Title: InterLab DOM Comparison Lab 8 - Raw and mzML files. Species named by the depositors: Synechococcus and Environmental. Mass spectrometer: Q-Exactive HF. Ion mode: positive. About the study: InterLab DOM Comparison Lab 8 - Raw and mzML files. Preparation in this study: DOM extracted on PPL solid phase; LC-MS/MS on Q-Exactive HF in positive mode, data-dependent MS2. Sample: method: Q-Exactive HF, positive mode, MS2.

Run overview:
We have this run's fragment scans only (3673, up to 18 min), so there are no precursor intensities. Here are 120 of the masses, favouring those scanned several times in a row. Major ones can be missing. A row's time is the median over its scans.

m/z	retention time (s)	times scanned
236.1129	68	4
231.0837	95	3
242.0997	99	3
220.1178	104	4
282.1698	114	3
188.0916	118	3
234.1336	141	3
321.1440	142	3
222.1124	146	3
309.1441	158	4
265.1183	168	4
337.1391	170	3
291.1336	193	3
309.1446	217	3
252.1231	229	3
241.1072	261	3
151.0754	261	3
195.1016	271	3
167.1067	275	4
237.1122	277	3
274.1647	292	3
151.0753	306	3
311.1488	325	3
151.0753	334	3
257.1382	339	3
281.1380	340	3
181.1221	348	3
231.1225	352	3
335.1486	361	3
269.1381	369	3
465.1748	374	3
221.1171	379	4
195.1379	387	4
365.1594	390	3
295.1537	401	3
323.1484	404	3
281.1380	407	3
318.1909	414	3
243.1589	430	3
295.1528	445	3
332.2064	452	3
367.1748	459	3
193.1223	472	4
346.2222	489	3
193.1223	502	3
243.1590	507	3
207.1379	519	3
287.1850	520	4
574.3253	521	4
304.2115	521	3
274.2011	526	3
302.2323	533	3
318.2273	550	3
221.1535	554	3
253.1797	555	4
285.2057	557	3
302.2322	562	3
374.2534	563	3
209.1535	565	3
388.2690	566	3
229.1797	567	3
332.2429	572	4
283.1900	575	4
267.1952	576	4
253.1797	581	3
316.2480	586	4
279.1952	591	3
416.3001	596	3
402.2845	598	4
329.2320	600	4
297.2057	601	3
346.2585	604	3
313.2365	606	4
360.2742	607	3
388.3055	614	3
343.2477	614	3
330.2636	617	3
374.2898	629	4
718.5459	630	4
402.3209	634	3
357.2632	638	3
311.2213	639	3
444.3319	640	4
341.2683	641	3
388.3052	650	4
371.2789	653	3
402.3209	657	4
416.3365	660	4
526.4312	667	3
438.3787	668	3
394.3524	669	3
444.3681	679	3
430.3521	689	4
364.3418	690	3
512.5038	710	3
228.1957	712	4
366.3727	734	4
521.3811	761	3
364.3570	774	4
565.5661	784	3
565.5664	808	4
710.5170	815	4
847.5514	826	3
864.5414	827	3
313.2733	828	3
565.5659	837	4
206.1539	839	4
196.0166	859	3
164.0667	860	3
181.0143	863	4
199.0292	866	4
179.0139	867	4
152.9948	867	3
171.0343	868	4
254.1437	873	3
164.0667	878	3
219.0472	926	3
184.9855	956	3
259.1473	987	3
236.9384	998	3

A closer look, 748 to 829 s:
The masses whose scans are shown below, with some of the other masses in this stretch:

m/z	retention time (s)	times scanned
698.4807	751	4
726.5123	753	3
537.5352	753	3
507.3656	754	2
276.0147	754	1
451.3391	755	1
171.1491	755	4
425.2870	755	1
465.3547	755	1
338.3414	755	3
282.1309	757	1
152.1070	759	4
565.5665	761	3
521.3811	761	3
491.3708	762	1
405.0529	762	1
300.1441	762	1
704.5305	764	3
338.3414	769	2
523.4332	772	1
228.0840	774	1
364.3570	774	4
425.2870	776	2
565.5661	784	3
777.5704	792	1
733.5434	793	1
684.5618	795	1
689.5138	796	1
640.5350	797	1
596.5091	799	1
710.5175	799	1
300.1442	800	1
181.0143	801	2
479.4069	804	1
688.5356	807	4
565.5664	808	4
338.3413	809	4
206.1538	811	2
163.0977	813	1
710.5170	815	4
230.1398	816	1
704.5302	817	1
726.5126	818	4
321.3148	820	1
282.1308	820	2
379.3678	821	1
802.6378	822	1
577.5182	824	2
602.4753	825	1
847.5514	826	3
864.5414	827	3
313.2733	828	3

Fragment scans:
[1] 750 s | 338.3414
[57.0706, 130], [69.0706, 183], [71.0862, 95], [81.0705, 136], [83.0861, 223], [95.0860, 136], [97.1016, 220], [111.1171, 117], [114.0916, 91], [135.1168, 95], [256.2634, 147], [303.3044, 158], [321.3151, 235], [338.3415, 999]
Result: C22H44NO+; most likely C22H43NO as [M+H]+. No structure assigned. Confidence 0.95.
Peak formulas, by exact mass:
  m/z 57.0706 C4H9+
  m/z 69.0706 C5H9+
  m/z 71.0862 C5H11+
  m/z 81.0705 C6H9+
  m/z 83.0861 C6H11+
  m/z 95.0860 C7H11+
  m/z 97.1016 C7H13+
  m/z 111.1171 C8H15+
  m/z 114.0916 C6H12NO+
  m/z 135.1168 C10H15+
  m/z 256.2634 C16H34NO+
  m/z 303.3044 C22H39+
  m/z 321.3151 C22H41O+
  m/z 338.3415 C22H44NO+ precursor

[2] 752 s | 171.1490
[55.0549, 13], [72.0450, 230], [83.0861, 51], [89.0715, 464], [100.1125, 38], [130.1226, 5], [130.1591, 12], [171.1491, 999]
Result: C9H19N2O+; most likely C9H18N2O as [M+H]+. No structure assigned. Confidence 0.90.
Peak formulas, by exact mass:
  m/z 72.0450 C3H6NO+
  m/z 83.0861 C6H11+
  m/z 89.0715 C3H9N2O+
  m/z 100.1125 C6H14N+
  m/z 171.1491 C9H19N2O+ precursor
Chance of each structure for C9H18N2O [M+H]+:
  28% 3-Cyclohexyl-1,1-dimethylurea, CN(C)C(=O)NC1CCCCC1
  72% other

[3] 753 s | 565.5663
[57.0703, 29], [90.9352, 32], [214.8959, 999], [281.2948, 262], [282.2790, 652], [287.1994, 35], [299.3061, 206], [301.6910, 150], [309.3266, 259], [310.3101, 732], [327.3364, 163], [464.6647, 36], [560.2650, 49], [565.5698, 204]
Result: Tentative composition C36H73N2O2+. Confidence 0.81.
Peak formulas, by exact mass:
  m/z 281.2948 C18H37N2+
  m/z 282.2790 C18H36NO+
  m/z 299.3061 C18H39N2O+
  m/z 309.3266 C20H41N2+
  m/z 310.3101 C20H40NO+
  m/z 565.5698 C36H73N2O2+ precursor
Chance of each structure for C36H72N2O2 [M+H]+:
  36% N-[2-(hexadecanoylamino)ethyl]octadecanamide, CCCCCCCCCCCCCCCCCC(=O)NCCNC(=O)CCCCCCCCCCCCCCC
  21% N-[4-(hexadecanoylamino)butyl]hexadecanamide, CCCCCCCCCCCCCCCC(=O)NCCCCNC(=O)CCCCCCCCCCCCCCC
  43% other

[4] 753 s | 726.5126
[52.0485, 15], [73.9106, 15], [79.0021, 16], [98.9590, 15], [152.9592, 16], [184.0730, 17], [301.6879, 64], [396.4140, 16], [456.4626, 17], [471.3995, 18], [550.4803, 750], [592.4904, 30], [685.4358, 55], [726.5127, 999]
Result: Tentatively Alpha-Galactouronosylceramide II, CCCCCCCCCCCCCCCC(O)C(COC1OC(C(=O)O)C(O)C(O)C1O)NC(=O)C(O)CCCCCCCCCCCC or a related isomer (C38H73NO10, [M+Na]+). This ion alone may not settle the call. Confidence 0.64.
Peak formulas, by exact mass:
  m/z 550.4803 C32H65NNaO4+
  m/z 726.5127 C38H73NNaO10+ precursor

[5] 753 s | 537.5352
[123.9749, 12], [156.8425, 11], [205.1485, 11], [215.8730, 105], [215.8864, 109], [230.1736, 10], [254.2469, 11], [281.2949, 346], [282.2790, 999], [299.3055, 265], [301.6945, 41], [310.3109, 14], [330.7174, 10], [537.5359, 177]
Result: [M+H]+ of C34H68N2O2; probably N-[2-(hexadecanoylamino)ethyl]hexadecanamide, CCCCCCCCCCCCCCCC(=O)NCCNC(=O)CCCCCCCCCCCCCCC or a near isomer. Confidence 0.71.
Peak formulas, by exact mass:
  m/z 281.2949 C18H37N2+
  m/z 282.2790 C18H36NO+
  m/z 299.3055 C18H39N2O+
  m/z 537.5359 C34H69N2O2+ precursor

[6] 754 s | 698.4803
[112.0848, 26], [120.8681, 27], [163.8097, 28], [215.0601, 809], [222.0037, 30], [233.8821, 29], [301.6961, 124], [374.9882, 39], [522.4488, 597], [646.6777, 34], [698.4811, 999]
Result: Composition C36H69NNaO10+; not identified further. This ion alone may not settle the call.

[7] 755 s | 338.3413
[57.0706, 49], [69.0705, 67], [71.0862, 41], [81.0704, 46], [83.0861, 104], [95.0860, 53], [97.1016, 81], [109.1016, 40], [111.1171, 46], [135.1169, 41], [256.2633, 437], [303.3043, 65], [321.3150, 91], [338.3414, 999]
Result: C22H44NO+; most likely C22H43NO as [M+H]+. No structure assigned. Confidence 0.77.
Peak formulas, by exact mass:
  m/z 57.0706 C4H9+
  m/z 69.0705 C5H9+
  m/z 71.0862 C5H11+
  m/z 81.0704 C6H9+
  m/z 83.0861 C6H11+
  m/z 95.0860 C7H11+
  m/z 97.1016 C7H13+
  m/z 109.1016 C8H13+
  m/z 111.1171 C8H15+
  m/z 135.1169 C10H15+
  m/z 256.2633 C16H34NO+
  m/z 303.3043 C22H39+
  m/z 321.3150 C22H41O+
  m/z 338.3414 C22H44NO+ precursor

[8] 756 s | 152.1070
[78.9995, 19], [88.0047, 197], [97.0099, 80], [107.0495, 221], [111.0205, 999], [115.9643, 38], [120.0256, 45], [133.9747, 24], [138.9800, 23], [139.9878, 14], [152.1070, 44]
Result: Tentative composition C9H14NO+. Much of the strong signal is not assigned to this ion.

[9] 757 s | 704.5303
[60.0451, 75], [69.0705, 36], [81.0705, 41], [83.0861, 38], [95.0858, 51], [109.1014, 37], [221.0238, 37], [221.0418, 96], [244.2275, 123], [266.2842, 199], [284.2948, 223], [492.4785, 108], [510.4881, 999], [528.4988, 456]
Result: Tentatively Alpha-Galactouronosylceramide II, CCCCCCCCCCCCCCCC(O)C(COC1OC(C(=O)O)C(O)C(O)C1O)NC(=O)C(O)CCCCCCCCCCCC or a related isomer (C38H73NO10, [M+H]+). Confidence 0.69. Class: Sphingolipids.
Peak formulas, by exact mass:
  m/z 60.0451 C2H6NO+
  m/z 81.0705 C6H9+
  m/z 95.0858 C7H11+
  m/z 244.2275 C14H30NO2+
  m/z 266.2842 C18H36N+
  m/z 284.2948 C18H38NO+
  m/z 492.4785 C32H62NO2+
  m/z 510.4881 C32H64NO3+
  m/z 528.4988 C32H66NO4+

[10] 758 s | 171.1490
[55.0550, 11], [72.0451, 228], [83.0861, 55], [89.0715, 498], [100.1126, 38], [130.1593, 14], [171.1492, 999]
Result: C9H19N2O+; most likely C9H18N2O as [M+H]+. No structure assigned. Confidence 0.90.
Peak formulas, by exact mass:
  m/z 72.0451 C3H6NO+
  m/z 83.0861 C6H11+
  m/z 89.0715 C3H9N2O+
  m/z 100.1126 C6H14N+
  m/z 171.1492 C9H19N2O+ precursor
Chance of each structure for C9H18N2O [M+H]+:
  28% 3-Cyclohexyl-1,1-dimethylurea, CN(C)C(=O)NC1CCCCC1
  72% other

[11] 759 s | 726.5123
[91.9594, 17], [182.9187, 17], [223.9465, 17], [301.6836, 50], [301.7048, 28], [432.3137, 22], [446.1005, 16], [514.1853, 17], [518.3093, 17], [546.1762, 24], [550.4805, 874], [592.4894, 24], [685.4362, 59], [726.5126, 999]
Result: Tentative composition C38H73NNaO10+. This scan alone may not settle the call. Confidence 0.70.
Peak formulas, by exact mass:
  m/z 550.4805 C32H65NNaO4+
  m/z 726.5126 C38H73NNaO10+ precursor
Chance of each structure for C38H73NO10 [M+Na]+:
  26% Alpha-Galactouronosylceramide II, CCCCCCCCCCCCCCCC(O)C(COC1OC(C(=O)O)C(O)C(O)C1O)NC(=O)C(O)CCCCCCCCCCCC
  3% CCCCCCCCCCCCCCC(O)C(O)C(COC1OC(C(=O)O)C(O)C(O)C1O)NC(=O)CCCCCCCCCCCCC (in silico)
  71% other

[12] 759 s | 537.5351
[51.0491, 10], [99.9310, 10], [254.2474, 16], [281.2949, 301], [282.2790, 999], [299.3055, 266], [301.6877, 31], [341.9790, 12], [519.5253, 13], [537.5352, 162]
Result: [M+H]+ of C34H68N2O2; probably N-[2-(hexadecanoylamino)ethyl]hexadecanamide, CCCCCCCCCCCCCCCC(=O)NCCNC(=O)CCCCCCCCCCCCCCC or a near isomer. Confidence 0.73. Class: Fatty Acyls.
Peak formulas, by exact mass:
  m/z 281.2949 C18H37N2+
  m/z 282.2790 C18H36NO+
  m/z 299.3055 C18H39N2O+
  m/z 537.5352 C34H69N2O2+ precursor

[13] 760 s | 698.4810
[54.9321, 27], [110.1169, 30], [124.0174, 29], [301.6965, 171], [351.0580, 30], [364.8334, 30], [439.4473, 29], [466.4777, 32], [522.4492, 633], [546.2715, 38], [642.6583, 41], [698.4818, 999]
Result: C36H69NNaO10+; most likely C36H69NO10 as [M+Na]+. No structure assigned. This ion alone may not settle the call. Confidence 0.89.
Peak formulas, by exact mass:
  m/z 522.4492 C30H61NNaO4+
  m/z 698.4818 C36H69NNaO10+ precursor

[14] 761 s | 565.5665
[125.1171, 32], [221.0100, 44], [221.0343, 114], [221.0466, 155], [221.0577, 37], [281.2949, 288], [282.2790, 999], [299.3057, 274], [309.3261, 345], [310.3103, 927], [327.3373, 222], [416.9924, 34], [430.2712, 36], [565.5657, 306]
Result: [M+H]+ of C36H72N2O2; probably N-[2-(hexadecanoylamino)ethyl]octadecanamide, CCCCCCCCCCCCCCCCCC(=O)NCCNC(=O)CCCCCCCCCCCCCCC or a near isomer. Confidence 0.72.
Peak formulas, by exact mass:
  m/z 281.2949 C18H37N2+
  m/z 282.2790 C18H36NO+
  m/z 299.3057 C18H39N2O+
  m/z 309.3261 C20H41N2+
  m/z 310.3103 C20H40NO+
  m/z 327.3373 C20H43N2O+
  m/z 565.5657 C36H73N2O2+ precursor

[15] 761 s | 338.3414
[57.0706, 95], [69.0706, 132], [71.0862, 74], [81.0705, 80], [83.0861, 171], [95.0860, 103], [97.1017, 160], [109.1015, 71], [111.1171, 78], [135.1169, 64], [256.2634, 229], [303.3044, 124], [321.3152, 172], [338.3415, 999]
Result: Probably FA 22:1 amide, C22H43NO, as [M+H]+. Confidence 0.79.
Peak formulas, by exact mass:
  m/z 57.0706 C4H9+
  m/z 69.0706 C5H9+
  m/z 71.0862 C5H11+
  m/z 81.0705 C6H9+
  m/z 83.0861 C6H11+
  m/z 95.0860 C7H11+
  m/z 97.1017 C7H13+
  m/z 109.1015 C8H13+
  m/z 111.1171 C8H15+
  m/z 135.1169 C10H15+
  m/z 256.2634 C16H34NO+
  m/z 303.3044 C22H39+
  m/z 321.3152 C22H41O+
  m/z 338.3415 C22H44NO+ precursor

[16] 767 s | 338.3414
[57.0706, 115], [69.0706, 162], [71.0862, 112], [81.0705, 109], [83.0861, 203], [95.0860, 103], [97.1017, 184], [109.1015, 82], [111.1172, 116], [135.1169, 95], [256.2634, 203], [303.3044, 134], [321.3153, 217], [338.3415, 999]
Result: [M+H]+ of FA 22:1 amide, C22H43NO; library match, given at the level the spectrum supports.
Peak formulas, by exact mass:
  m/z 57.0706 C4H9+
  m/z 69.0706 C5H9+
  m/z 71.0862 C5H11+
  m/z 81.0705 C6H9+
  m/z 83.0861 C6H11+
  m/z 95.0860 C7H11+
  m/z 97.1017 C7H13+
  m/z 109.1015 C8H13+
  m/z 111.1172 C8H15+
  m/z 135.1169 C10H15+
  m/z 303.3044 C22H39+
  m/z 321.3153 C22H41O+
  m/z 338.3415 C22H44NO+ precursor

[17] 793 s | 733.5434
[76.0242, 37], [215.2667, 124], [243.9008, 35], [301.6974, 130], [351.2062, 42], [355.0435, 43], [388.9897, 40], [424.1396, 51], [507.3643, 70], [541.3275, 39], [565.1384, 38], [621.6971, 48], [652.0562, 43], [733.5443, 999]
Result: Composition C38H78NaO11+; not identified further. This ion alone may not settle the call.

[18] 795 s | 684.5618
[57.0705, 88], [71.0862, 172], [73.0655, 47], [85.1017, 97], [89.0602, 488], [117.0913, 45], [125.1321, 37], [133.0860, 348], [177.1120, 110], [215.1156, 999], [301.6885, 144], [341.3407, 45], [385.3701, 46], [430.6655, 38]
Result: Composition C36H78NO10+; not identified further. Confidence 1.00.
Peak formulas, by exact mass:
  m/z 57.0705 C4H9+
  m/z 71.0862 C5H11+
  m/z 73.0655 C4H9O+
  m/z 85.1017 C6H13+
  m/z 117.0913 C6H13O2+

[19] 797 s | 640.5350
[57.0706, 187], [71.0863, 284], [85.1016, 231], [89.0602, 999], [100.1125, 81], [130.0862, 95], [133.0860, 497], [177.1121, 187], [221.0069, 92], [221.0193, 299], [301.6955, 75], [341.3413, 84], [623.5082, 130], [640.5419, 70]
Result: C34H74NO9+; most likely C34H70O9 as [M+NH4]+. No structure assigned. Confidence 0.95.
Peak formulas, by exact mass:
  m/z 57.0706 C4H9+
  m/z 71.0863 C5H11+
  m/z 85.1016 C6H13+
  m/z 341.3413 C22H45O2+
  m/z 640.5419 C34H74NO9+ precursor

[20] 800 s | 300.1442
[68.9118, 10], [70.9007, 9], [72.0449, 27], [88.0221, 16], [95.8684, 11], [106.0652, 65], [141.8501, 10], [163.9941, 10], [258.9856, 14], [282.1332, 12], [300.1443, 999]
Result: Tentative composition C14H22NO6+. Confidence 0.68.
Peak formulas, by exact mass:
  m/z 72.0449 C3H6NO+
  m/z 106.0652 C7H8N+
  m/z 300.1443 C14H22NO6+ precursor

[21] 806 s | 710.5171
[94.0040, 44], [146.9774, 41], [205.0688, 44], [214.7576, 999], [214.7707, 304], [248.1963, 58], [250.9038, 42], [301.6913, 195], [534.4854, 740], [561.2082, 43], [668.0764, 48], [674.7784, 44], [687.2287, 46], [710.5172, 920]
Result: Composition C38H73NNaO9+; not identified further. This ion alone may not settle the call.

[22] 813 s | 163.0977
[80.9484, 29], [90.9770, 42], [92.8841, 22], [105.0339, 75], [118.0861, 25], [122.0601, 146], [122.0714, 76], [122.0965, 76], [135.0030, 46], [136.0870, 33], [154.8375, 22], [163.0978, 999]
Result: Tentative composition C8H11N4+. This spectrum alone may not be enough to confirm it.

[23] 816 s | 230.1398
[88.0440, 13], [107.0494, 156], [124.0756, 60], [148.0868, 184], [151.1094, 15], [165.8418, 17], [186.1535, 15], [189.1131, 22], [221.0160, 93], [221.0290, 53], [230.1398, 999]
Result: Small ions: 148.0868 C8H10N3+, 124.0756 C7H10NO+.

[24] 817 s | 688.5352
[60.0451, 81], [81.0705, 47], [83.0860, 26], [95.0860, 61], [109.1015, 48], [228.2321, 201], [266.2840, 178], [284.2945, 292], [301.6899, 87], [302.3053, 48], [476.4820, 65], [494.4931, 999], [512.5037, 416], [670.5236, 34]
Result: Tentatively alpha-glucuronyl ceramide, CCCCCCCCCCCCCCCC(O)C(COC1OC(C(=O)O)C(O)C(O)C1O)NC(=O)CCCCCCCCCCCCC or a related isomer (C38H73NO9, [M+H]+). Confidence 0.59. Class: Sphingolipids.
Peak formulas, by exact mass:
  m/z 60.0451 C2H6NO+
  m/z 81.0705 C6H9+
  m/z 95.0860 C7H11+
  m/z 109.1015 C8H13+
  m/z 228.2321 C14H30NO+
  m/z 266.2840 C18H36N+
  m/z 284.2945 C18H38NO+
  m/z 302.3053 C18H40NO2+
  m/z 494.4931 C32H64NO2+
  m/z 512.5037 C32H66NO3+

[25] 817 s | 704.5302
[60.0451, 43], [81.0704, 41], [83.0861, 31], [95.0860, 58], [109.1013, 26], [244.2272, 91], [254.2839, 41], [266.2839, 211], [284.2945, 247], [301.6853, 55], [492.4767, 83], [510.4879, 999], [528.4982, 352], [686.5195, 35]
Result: Tentatively Alpha-Galactouronosylceramide II, CCCCCCCCCCCCCCCC(O)C(COC1OC(C(=O)O)C(O)C(O)C1O)NC(=O)C(O)CCCCCCCCCCCC or a related isomer (C38H73NO10, [M+H]+). Confidence 0.70.
Peak formulas, by exact mass:
  m/z 60.0451 C2H6NO+
  m/z 81.0704 C6H9+
  m/z 95.0860 C7H11+
  m/z 244.2272 C14H30NO2+
  m/z 254.2839 C17H36N+
  m/z 266.2839 C18H36N+
  m/z 284.2945 C18H38NO+
  m/z 510.4879 C32H64NO3+
  m/z 528.4982 C32H66NO4+

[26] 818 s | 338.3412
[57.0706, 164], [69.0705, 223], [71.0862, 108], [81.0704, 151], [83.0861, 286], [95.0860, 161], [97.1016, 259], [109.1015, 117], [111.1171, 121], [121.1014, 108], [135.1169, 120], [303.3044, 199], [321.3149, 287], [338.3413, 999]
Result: Composition C22H44NO+; not identified further. Confidence 1.00. Class: Fatty Acyls.
Peak formulas, by exact mass:
  m/z 57.0706 C4H9+
  m/z 69.0705 C5H9+
  m/z 71.0862 C5H11+
  m/z 81.0704 C6H9+
  m/z 83.0861 C6H11+
  m/z 95.0860 C7H11+
  m/z 97.1016 C7H13+
  m/z 109.1015 C8H13+
  m/z 111.1171 C8H15+
  m/z 121.1014 C9H13+
  m/z 135.1169 C10H15+
  m/z 303.3044 C22H39+
  m/z 321.3149 C22H41O+
  m/z 338.3413 C22H44NO+ precursor

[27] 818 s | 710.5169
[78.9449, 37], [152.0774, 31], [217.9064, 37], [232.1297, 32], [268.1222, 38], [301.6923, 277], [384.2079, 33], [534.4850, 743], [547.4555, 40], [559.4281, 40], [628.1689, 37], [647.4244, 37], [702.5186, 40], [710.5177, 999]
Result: Composition C38H73NNaO9+; not identified further. This ion alone may not settle the call.

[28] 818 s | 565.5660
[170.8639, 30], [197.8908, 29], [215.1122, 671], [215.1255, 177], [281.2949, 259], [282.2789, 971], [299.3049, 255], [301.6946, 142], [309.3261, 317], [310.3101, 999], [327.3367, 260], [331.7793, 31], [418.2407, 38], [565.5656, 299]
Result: Composition C36H73N2O2+; not identified further.

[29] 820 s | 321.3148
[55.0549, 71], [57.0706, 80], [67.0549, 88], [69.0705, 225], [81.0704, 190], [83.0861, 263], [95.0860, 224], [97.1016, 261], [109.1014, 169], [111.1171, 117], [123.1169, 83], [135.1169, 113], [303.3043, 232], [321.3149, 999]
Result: C22H41O+; most likely C22H42O2 as [M+H-H2O]+. No structure assigned. Confidence 0.89.
Peak formulas, by exact mass:
  m/z 55.0549 C4H7+
  m/z 57.0706 C4H9+
  m/z 67.0549 C5H7+
  m/z 69.0705 C5H9+
  m/z 81.0704 C6H9+
  m/z 83.0861 C6H11+
  m/z 95.0860 C7H11+
  m/z 97.1016 C7H13+
  m/z 109.1014 C8H13+
  m/z 111.1171 C8H15+
  m/z 123.1169 C9H15+
  m/z 135.1169 C10H15+
  m/z 321.3149 C22H41O+ precursor

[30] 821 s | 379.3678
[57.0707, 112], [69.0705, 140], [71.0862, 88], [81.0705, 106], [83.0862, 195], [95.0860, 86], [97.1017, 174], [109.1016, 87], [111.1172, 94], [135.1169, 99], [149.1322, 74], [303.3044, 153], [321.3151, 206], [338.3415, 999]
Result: A weak lead: FA 22:1 amide, C22H43NO, [M+CH3CN+H]+. This ion alone may not settle the call. Confidence 0.51.
Peak formulas, by exact mass:
  m/z 57.0707 C4H9+
  m/z 69.0705 C5H9+
  m/z 71.0862 C5H11+
  m/z 81.0705 C6H9+
  m/z 83.0862 C6H11+
  m/z 95.0860 C7H11+
  m/z 97.1017 C7H13+
  m/z 109.1016 C8H13+
  m/z 111.1172 C8H15+
  m/z 135.1169 C10H15+
  m/z 149.1322 C11H17+
  m/z 303.3044 C22H39+
  m/z 321.3151 C22H41O+
  m/z 338.3415 C22H44NO+

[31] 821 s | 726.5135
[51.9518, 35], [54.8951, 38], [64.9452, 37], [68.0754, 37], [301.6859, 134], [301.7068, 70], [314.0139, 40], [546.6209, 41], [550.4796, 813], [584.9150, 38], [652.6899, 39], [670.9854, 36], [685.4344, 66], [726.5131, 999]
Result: Tentative composition C38H73NNaO10+. This scan alone may not settle the call.

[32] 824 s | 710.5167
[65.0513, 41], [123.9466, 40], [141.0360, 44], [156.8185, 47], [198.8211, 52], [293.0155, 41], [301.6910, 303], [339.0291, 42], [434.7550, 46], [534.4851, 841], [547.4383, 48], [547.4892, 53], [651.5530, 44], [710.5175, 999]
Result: [M+Na]+ of C38H73NO9; probably alpha-glucuronyl ceramide, CCCCCCCCCCCCCCCC(O)C(COC1OC(C(=O)O)C(O)C(O)C1O)NC(=O)CCCCCCCCCCCCC or a near isomer. This ion alone may not settle the call. Confidence 0.70.
Peak formulas, by exact mass:
  m/z 534.4851 C32H65NNaO3+
  m/z 710.5175 C38H73NNaO9+ precursor

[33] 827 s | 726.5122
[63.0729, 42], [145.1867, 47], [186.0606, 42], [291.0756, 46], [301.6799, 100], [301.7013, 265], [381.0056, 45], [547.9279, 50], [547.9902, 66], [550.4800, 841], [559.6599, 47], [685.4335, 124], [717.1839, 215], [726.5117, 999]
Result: C38H73NNaO10+; most likely C38H73NO10 as [M+Na]+. No structure assigned. This scan alone may not settle the call. Confidence 0.78.
Peak formulas, by exact mass:
  m/z 186.0606 C4H12NO7+
  m/z 550.4800 C32H65NNaO4+
  m/z 726.5117 C38H73NNaO10+ precursor
Chance of each structure for C38H73NO10 [M+Na]+:
  28% Alpha-Galactouronosylceramide II, CCCCCCCCCCCCCCCC(O)C(COC1OC(C(=O)O)C(O)C(O)C1O)NC(=O)C(O)CCCCCCCCCCCC
  5% CCCCCCCCCCCCCCC(O)C(O)C(COC1OC(C(=O)O)C(O)C(O)C1O)NC(=O)CCCCCCCCCCCCC (in silico)
  67% other

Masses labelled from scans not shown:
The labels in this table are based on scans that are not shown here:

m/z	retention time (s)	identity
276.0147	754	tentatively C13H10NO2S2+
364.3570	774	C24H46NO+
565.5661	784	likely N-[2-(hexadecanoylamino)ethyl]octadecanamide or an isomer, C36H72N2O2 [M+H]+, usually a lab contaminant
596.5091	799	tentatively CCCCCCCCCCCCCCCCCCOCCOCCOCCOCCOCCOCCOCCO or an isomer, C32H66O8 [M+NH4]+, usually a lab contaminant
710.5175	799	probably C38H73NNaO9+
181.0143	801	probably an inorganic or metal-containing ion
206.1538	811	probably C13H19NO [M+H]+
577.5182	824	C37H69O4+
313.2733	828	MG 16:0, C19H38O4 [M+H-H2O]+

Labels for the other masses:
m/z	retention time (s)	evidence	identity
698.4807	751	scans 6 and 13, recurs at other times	probably C36H69NO10 [M+Na]+ (perhaps background, or a peak's tail)
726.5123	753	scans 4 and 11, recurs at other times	tentatively Alpha-Galactouronosylceramide II or an isomer, C38H73NO10 [M+Na]+ (perhaps background, or a peak's tail)
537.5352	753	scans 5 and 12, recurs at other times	likely N-[2-(hexadecanoylamino)ethyl]hexadecanamide or an isomer, C34H68N2O2 [M+H]+, usually a lab contaminant (perhaps background, or a peak's tail)
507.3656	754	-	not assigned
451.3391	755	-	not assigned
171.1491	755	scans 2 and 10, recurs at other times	probably C9H18N2O [M+H]+ (perhaps background, or a peak's tail)
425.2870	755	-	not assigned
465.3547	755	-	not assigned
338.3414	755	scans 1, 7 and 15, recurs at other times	likely FA 22:1 amide, C22H43NO [M+H]+, usually a lab contaminant (perhaps background, or a peak's tail)
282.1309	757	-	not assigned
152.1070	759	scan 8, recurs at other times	tentatively C9H14NO+ (the spectrum may be mixed) (perhaps background, or a peak's tail)
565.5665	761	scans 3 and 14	likely N-[2-(hexadecanoylamino)ethyl]octadecanamide or an isomer, C36H72N2O2 [M+H]+, usually a lab contaminant
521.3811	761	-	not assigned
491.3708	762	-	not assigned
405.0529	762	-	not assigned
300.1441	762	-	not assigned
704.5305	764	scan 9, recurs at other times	tentatively Alpha-Galactouronosylceramide II or an isomer, C38H73NO10 [M+H]+ (perhaps background, or a peak's tail)
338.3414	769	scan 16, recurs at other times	putatively FA 22:1 amide, C22H43NO [M+H]+, usually a lab contaminant (perhaps background, or a peak's tail)
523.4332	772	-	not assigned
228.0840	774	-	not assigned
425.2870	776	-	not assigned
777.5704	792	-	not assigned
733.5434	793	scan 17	probably C38H78NaO11+
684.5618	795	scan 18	C36H78NO10+
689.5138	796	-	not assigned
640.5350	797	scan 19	probably C34H70O9 [M+NH4]+
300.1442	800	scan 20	tentatively C14H22NO6+
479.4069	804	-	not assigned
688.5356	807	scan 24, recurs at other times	tentatively alpha-glucuronyl ceramide or an isomer, C38H73NO9 [M+H]+ (perhaps background, or a peak's tail)
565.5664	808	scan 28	probably C36H73N2O2+
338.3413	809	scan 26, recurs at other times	C22H44NO+ (perhaps background, or a peak's tail)
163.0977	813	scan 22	tentatively C8H11N4+
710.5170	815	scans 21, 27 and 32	likely alpha-glucuronyl ceramide or an isomer, C38H73NO9 [M+Na]+
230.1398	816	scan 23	not assigned
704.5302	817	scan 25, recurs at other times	tentatively Alpha-Galactouronosylceramide II or an isomer, C38H73NO10 [M+H]+ (perhaps background, or a peak's tail)
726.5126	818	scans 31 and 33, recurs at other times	probably C38H73NO10 [M+Na]+ (perhaps background, or a peak's tail)
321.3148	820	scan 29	probably C22H42O2 [M+H-H2O]+
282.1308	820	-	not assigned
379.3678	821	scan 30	tentatively FA 22:1 amide, C22H43NO [M+CH3CN+H]+, usually a lab contaminant
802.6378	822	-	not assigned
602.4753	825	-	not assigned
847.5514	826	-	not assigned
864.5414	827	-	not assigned